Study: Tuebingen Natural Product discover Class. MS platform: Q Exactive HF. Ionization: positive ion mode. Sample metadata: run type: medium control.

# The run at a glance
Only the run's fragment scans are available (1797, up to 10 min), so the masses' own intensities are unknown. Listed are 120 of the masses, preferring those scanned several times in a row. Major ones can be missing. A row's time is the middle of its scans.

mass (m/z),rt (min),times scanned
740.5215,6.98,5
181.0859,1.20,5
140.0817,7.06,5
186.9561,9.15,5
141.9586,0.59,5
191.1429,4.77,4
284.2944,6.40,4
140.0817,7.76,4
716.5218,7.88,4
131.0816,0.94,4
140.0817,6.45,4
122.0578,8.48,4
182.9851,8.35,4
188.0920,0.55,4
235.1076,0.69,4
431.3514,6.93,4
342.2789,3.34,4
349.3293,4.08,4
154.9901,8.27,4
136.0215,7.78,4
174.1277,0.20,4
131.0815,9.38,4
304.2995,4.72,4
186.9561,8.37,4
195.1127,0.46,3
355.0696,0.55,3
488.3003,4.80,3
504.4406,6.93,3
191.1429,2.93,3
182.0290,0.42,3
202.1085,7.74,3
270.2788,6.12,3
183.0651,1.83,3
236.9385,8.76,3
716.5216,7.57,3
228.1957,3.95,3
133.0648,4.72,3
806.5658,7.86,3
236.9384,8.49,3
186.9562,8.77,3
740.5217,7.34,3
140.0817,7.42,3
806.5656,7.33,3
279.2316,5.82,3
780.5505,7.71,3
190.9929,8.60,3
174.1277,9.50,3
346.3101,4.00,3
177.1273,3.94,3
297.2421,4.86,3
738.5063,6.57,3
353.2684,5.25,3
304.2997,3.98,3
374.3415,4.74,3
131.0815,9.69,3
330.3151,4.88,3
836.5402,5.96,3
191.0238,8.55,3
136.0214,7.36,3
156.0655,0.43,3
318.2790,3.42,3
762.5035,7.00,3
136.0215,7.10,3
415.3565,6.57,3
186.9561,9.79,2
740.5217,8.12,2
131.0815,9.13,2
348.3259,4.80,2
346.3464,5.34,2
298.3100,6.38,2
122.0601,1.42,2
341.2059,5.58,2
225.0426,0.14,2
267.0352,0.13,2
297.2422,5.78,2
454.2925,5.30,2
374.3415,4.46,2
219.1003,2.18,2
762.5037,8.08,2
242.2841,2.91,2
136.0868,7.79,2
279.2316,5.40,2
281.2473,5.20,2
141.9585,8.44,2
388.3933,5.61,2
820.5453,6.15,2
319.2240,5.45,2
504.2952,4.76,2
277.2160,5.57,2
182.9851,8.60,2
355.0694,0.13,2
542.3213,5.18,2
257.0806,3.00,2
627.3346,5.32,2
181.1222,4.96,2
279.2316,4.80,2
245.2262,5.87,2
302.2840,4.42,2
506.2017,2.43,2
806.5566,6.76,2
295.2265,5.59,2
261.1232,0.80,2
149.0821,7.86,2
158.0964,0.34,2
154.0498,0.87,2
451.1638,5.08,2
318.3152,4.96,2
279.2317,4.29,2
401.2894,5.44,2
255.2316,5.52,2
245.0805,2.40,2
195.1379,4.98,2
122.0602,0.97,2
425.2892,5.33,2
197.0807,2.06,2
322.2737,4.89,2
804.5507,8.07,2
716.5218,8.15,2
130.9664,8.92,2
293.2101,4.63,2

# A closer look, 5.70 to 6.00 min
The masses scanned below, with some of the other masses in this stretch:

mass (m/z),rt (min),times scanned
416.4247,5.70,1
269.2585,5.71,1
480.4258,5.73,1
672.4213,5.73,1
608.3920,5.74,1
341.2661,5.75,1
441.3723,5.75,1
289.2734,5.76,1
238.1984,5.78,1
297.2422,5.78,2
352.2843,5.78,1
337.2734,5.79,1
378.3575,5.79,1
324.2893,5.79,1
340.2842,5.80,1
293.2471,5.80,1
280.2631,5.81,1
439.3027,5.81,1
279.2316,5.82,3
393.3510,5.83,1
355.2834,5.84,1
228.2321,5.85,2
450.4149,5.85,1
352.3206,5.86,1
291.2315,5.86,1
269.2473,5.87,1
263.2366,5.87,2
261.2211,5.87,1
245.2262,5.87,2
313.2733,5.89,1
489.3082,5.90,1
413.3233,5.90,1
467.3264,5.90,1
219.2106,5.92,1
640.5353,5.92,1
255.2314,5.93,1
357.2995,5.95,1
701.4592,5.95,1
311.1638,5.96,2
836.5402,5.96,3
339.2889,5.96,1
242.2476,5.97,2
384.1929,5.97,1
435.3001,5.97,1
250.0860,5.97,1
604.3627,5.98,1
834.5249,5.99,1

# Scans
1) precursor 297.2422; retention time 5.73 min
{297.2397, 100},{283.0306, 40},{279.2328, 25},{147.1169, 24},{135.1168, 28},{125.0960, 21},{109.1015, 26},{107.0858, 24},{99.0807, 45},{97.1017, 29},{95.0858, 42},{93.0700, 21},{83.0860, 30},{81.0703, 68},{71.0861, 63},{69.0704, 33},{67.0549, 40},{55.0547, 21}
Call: [M+H]+ of C18H32O3. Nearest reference: FA 18:2;O; the fit is partial. Belongs to fatty acid.

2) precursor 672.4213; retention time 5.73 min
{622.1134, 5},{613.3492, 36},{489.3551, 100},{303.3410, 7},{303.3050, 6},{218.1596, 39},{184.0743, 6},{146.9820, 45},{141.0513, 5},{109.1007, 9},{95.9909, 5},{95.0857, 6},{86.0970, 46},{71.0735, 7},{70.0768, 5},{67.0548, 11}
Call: Lipid PC 25:1;O (C33H64NO9P, [M+Na]+); chains and positions are not fixed.

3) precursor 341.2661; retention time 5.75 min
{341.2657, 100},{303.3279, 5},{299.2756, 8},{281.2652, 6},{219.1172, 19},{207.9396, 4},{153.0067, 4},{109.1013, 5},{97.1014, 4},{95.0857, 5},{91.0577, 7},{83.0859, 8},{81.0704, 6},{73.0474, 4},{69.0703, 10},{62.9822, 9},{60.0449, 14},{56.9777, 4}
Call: Ion formula C18H38NaO4+; adduct and structure open. Another ion of the same compound would help confirm this.

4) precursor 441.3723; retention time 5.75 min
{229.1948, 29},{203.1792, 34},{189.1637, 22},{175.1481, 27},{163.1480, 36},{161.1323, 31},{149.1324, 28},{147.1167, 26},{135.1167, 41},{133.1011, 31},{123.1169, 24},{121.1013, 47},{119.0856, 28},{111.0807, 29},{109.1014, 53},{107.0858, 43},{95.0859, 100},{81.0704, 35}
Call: Ion formula C30H49O2+; adduct and structure open. Likely class: Prenol lipids.

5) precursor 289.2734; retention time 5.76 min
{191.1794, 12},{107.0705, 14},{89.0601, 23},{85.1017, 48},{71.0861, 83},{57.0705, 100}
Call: Likely formula C17H36O3 ([M+H]+, ion C17H37O3+). Likely class: Organooxygen compounds.
Candidates for C17H36O3 [M+H]+, with the chance of each: 0.27 2-(2-tridecoxyethoxy)ethanol, CCCCCCCCCCCCCOCCOCCO; 0.73 none of these

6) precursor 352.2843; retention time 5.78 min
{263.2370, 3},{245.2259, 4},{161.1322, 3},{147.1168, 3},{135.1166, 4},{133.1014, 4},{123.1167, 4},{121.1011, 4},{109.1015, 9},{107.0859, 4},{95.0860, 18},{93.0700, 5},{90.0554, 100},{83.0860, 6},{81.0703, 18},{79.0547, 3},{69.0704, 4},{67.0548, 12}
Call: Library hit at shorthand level: FA 18:2 amide of alanine | C21H37NO3 | [M+H]+. The chain is known only by its carbons and double bonds. (N-acyl amide)

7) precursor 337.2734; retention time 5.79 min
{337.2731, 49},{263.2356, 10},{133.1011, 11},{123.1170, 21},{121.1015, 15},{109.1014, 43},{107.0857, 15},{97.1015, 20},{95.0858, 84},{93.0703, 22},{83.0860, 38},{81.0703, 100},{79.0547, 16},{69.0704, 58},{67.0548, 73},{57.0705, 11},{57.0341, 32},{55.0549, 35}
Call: Ion formula C21H37O3+; adduct and structure open.

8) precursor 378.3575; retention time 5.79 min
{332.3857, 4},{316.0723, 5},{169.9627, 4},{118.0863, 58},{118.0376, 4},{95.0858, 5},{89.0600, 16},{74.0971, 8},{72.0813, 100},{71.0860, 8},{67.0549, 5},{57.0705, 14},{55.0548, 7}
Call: Fragments with one fitting formula: 118.0863 C5H12NO2+, 89.0600 C4H9O2+, 72.0813 C4H10N+, 71.0860 C5H11+, 55.0548 C4H7+. Formula: undetermined. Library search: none.

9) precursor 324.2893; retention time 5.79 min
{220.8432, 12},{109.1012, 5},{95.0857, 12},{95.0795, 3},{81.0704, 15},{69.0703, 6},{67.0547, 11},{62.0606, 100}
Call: Lipid NAE 18:2 (C20H37NO2, [M+H]+); chains and positions are not fixed.

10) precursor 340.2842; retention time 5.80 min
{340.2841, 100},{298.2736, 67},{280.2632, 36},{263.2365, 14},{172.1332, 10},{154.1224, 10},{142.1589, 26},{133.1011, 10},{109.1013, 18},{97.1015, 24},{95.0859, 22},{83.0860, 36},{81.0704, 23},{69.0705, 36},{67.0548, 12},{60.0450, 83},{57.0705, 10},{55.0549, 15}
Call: Ion formula C20H38NO3+; adduct and structure open.

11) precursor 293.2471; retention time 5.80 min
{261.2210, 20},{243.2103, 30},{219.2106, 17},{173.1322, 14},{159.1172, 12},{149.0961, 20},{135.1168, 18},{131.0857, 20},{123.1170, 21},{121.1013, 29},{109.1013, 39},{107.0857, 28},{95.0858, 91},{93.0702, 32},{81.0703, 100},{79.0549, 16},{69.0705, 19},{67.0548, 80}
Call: Losses from the precursor: CH4O to 261.2210. Tentatively the lipid FA 18:3 methyl ester (C19H32O2, [M+H]+).

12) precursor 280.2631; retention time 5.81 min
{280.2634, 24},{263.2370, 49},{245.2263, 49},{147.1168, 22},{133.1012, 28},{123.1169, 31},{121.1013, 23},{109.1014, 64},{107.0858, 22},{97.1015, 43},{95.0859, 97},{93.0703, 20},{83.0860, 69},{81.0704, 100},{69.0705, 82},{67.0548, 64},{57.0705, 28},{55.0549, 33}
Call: Losses from the precursor: NH3 to 263.2370, H2O + NH3 to 245.2263. Tentatively the lipid FA 18:2 amide (C18H33NO, [M+H]+).

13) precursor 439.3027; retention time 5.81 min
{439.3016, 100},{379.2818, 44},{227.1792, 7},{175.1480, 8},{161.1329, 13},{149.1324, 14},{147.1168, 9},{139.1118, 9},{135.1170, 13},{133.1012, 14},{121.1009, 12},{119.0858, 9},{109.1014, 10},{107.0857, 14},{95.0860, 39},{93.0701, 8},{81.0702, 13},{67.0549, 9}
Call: Losses from the precursor: C2H4O2 to 379.2818. Fragments with one fitting formula: 149.1324 C11H17+, 135.1170 C10H15+, 133.1012 C10H13+, 107.0857 C8H11+, 95.0860 C7H11+. Candidate ion formulas, none certain: C23H44NaO6+, score 0.11. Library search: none.

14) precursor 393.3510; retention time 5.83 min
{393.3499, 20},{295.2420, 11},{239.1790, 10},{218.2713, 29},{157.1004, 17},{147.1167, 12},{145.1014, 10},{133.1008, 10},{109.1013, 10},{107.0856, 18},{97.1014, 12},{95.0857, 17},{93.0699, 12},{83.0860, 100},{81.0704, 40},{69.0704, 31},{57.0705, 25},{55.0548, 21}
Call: Best ion formula, uncertain: C29H45+.
Candidates, with the chance of each: 0.08 7alpha-Hydroxystigmasterol, CCC(C=CC(C)C1CCC2C3C(O)C=C4CC(O)CCC4(C)C3CCC12C)C(C)C as [M+H-2H2O]+; 0.05 CCC(C=CC(C)C1CCC2C3C=CC4=CC=CCC4(C)C3CCC12C)C(C)C as [M+H]+; 0.05 CCC(C=CC(C)C1CCC2C3CC=C4CC(O)CC(O)C4(C)C3CCC12C)C(C)C as [M+H-2H2O]+; 0.82 none of these

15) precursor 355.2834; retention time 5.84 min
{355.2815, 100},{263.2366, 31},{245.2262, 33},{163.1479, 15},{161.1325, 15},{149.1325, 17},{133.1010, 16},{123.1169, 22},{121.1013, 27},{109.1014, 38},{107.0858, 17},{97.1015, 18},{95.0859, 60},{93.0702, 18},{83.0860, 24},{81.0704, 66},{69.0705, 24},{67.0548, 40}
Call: [M+H]+ of MG 18:2, C21H38O4; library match, given at the level the spectrum supports. Belongs to monoacylglycerol.

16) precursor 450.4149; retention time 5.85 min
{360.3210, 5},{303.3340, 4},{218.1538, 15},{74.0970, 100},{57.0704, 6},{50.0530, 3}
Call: Fragments with one fitting formula: 74.0970 C4H12N+, 57.0704 C4H9+. Formula: undetermined. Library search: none.

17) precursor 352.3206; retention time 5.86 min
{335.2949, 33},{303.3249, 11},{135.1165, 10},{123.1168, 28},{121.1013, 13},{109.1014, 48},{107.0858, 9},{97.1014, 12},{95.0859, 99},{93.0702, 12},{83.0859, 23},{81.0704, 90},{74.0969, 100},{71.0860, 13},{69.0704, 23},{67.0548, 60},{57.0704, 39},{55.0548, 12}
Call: Ion formula C22H42NO2+; adduct and structure open. Likely class: Fatty Acyls.

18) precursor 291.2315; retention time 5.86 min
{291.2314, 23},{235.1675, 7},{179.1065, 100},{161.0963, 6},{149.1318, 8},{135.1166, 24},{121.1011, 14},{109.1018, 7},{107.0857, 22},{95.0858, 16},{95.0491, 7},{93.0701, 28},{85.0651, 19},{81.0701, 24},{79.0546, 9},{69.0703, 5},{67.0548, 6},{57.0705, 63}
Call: Best ion formula, uncertain: C19H31O2+. The call may need more than this one scan.

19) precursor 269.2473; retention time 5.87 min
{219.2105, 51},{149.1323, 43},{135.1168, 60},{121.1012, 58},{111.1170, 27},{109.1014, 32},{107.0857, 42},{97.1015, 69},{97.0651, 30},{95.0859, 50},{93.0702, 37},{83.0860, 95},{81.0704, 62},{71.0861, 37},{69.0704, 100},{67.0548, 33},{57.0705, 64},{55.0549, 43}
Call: Ion formula C17H33O2+; adduct and structure open. Likely class: Fatty Acyls.
Candidates for C17H34O3 [M+H-H2O]+, with the chance of each: 0.07 methyl 7-hydroxyhexadecanoate, CCCCCCCCCC(O)CCCCCC(=O)OC; 0.07 methyl 10-hydroxyhexadecanoate, CCCCCCC(O)CCCCCCCCC(=O)OC; 0.06 methyl 8-hydroxyhexadecanoate, CCCCCCCCC(O)CCCCCCC(=O)OC; 0.05 methyl 6-hydroxyhexadecanoate, CCCCCCCCCCC(O)CCCCC(=O)OC; 0.03 methyl 9-hydroxyhexadecanoate, CCCCCCCC(O)CCCCCCCC(=O)OC; 0.72 none of these

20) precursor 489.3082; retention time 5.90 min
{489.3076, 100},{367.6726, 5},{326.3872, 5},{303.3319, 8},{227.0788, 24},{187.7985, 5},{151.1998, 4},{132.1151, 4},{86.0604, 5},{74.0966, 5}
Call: Likely formula C29H42N2O3 ([M+Na]+, ion C29H42N2NaO3+). Likely class: Carboxylic acids and derivatives. Another ion of the same compound would help confirm this.

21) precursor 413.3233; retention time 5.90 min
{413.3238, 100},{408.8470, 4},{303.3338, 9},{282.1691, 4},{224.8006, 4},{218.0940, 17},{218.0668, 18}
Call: Ion formula C22H46NaO5+; adduct and structure open. Another ion of the same compound would help confirm this.

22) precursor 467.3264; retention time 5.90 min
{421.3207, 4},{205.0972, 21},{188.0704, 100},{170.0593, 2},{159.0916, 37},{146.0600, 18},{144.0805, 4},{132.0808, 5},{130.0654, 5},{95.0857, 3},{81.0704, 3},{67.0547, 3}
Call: Elutes with scan 20, and the two masses fit one molecule, C29H42N2O3, as [M+Na]+ there and [M+H]+ here. The ion is then C29H43N2O3+.

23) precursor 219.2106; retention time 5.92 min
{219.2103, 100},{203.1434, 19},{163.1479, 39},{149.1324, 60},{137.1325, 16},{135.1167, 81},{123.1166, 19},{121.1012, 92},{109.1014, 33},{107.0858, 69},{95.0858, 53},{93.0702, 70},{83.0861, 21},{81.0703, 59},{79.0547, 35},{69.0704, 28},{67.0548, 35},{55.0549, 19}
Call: Ion formula C16H27+; adduct and structure open.

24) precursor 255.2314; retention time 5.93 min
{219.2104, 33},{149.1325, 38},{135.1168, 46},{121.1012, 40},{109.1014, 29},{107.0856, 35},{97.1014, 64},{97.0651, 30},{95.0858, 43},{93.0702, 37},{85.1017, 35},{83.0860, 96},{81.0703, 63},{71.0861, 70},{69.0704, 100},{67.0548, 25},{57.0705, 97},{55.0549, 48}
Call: Ion formula C16H31O2+; adduct and structure open. Likely class: Fatty Acyls.

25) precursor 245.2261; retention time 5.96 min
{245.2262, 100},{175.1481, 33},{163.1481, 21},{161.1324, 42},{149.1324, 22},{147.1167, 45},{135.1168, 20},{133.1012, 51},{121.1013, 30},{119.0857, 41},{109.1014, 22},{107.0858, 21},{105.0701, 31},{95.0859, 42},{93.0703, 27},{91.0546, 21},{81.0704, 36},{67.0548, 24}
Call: Ion formula C18H29+; adduct and structure open.

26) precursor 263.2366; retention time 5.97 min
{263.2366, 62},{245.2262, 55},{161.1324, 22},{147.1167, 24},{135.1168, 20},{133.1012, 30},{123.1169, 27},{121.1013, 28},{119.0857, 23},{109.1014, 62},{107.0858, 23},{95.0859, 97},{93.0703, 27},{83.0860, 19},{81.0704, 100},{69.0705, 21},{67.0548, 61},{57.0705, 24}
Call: Appears at about the same time as scan 12, and together they fit one molecule, C18H33NO, as [M+H]+ there and [M+H-NH3]+ here. That would make the ion C18H31O+.

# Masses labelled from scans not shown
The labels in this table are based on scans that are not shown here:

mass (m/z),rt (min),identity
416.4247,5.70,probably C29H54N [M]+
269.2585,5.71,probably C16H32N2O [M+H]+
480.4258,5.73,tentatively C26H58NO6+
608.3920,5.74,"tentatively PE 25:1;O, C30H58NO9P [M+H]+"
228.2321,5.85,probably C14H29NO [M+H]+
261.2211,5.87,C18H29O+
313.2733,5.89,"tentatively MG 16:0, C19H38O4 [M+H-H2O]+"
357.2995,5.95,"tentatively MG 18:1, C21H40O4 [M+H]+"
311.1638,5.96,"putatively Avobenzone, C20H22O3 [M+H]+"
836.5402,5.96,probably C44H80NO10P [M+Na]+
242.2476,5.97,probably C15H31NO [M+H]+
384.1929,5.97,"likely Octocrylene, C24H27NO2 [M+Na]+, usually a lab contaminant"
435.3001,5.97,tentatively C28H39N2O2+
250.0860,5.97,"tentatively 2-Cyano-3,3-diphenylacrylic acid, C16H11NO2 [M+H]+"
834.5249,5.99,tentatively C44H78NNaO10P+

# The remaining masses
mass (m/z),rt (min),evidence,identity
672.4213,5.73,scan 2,"PC 25:1;O, C33H64NO9P [M+Na]+"
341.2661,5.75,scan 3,probably C18H38NaO4+
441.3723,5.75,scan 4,C30H49O2+
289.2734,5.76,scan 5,probably C17H36O3 [M+H]+
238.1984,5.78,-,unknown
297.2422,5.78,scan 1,"tentatively FA 18:2;O or an isomer, C18H32O3 [M+H]+"
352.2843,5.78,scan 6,"putatively FA 18:2 amide of alanine, C21H37NO3 [M+H]+"
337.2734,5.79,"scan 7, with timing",probably [M+H-H2O]+ of the molecule that gives 355.2834 (putatively MG 18:2)
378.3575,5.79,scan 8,unknown
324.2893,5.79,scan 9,"NAE 18:2, C20H37NO2 [M+H]+"
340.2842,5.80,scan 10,C20H38NO3+
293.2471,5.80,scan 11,"tentatively FA 18:3 methyl ester, C19H32O2 [M+H]+"
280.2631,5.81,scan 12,"tentatively FA 18:2 amide, C18H33NO [M+H]+"
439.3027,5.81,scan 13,unknown
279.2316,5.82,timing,probably [M+H-H2O]+ of the molecule that gives 297.2422 (tentatively FA 18:2;O or an isomer)
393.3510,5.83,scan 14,tentatively C29H45+
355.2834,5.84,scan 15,"putatively MG 18:2, C21H38O4 [M+H]+"
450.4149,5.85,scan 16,unknown
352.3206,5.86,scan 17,C22H42NO2+
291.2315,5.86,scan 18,tentatively C19H31O2+
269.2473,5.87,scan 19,C17H33O2+
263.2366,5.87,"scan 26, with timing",probably [M+H-NH3]+ of the molecule that gives 280.2631 (tentatively FA 18:2 amide)
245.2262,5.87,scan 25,C18H29+
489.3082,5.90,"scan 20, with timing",probably [M+Na]+ of the molecule that gives 467.3264 (C29H42N2O3)
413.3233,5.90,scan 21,probably C22H46NaO5+
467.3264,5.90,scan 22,probably C29H42N2O3 [M+H]+
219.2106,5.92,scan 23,C16H27+
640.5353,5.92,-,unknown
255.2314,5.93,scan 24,C16H31O2+
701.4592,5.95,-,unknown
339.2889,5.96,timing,probably [M+H-H2O]+ of the molecule that gives 357.2995 (tentatively MG 18:1)
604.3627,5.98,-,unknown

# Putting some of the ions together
- At 5.78 min, 2 masses probably come from one molecule, tentatively FA 18:2;O or an isomer (C18H32O3): 297.2422 [M+H]+ and 279.2316 [M+H-H2O]+.
- At 5.81 min, 2 masses probably come from one molecule, tentatively FA 18:2 amide (C18H33NO): 280.2631 [M+H]+ and 263.2366 [M+H-NH3]+.
- At 5.84 min, 2 masses probably come from one molecule, putatively MG 18:2 (C21H38O4): 355.2834 [M+H]+ and 337.2734 [M+H-H2O]+.
- At 5.90 min, 2 masses probably come from one molecule, C29H42N2O3: 467.3264 [M+H]+ and 489.3082 [M+Na]+.
- At 5.95 min, 2 masses probably come from one molecule, tentatively MG 18:1 (C21H40O4): 357.2995 [M+H]+ and 339.2889 [M+H-H2O]+.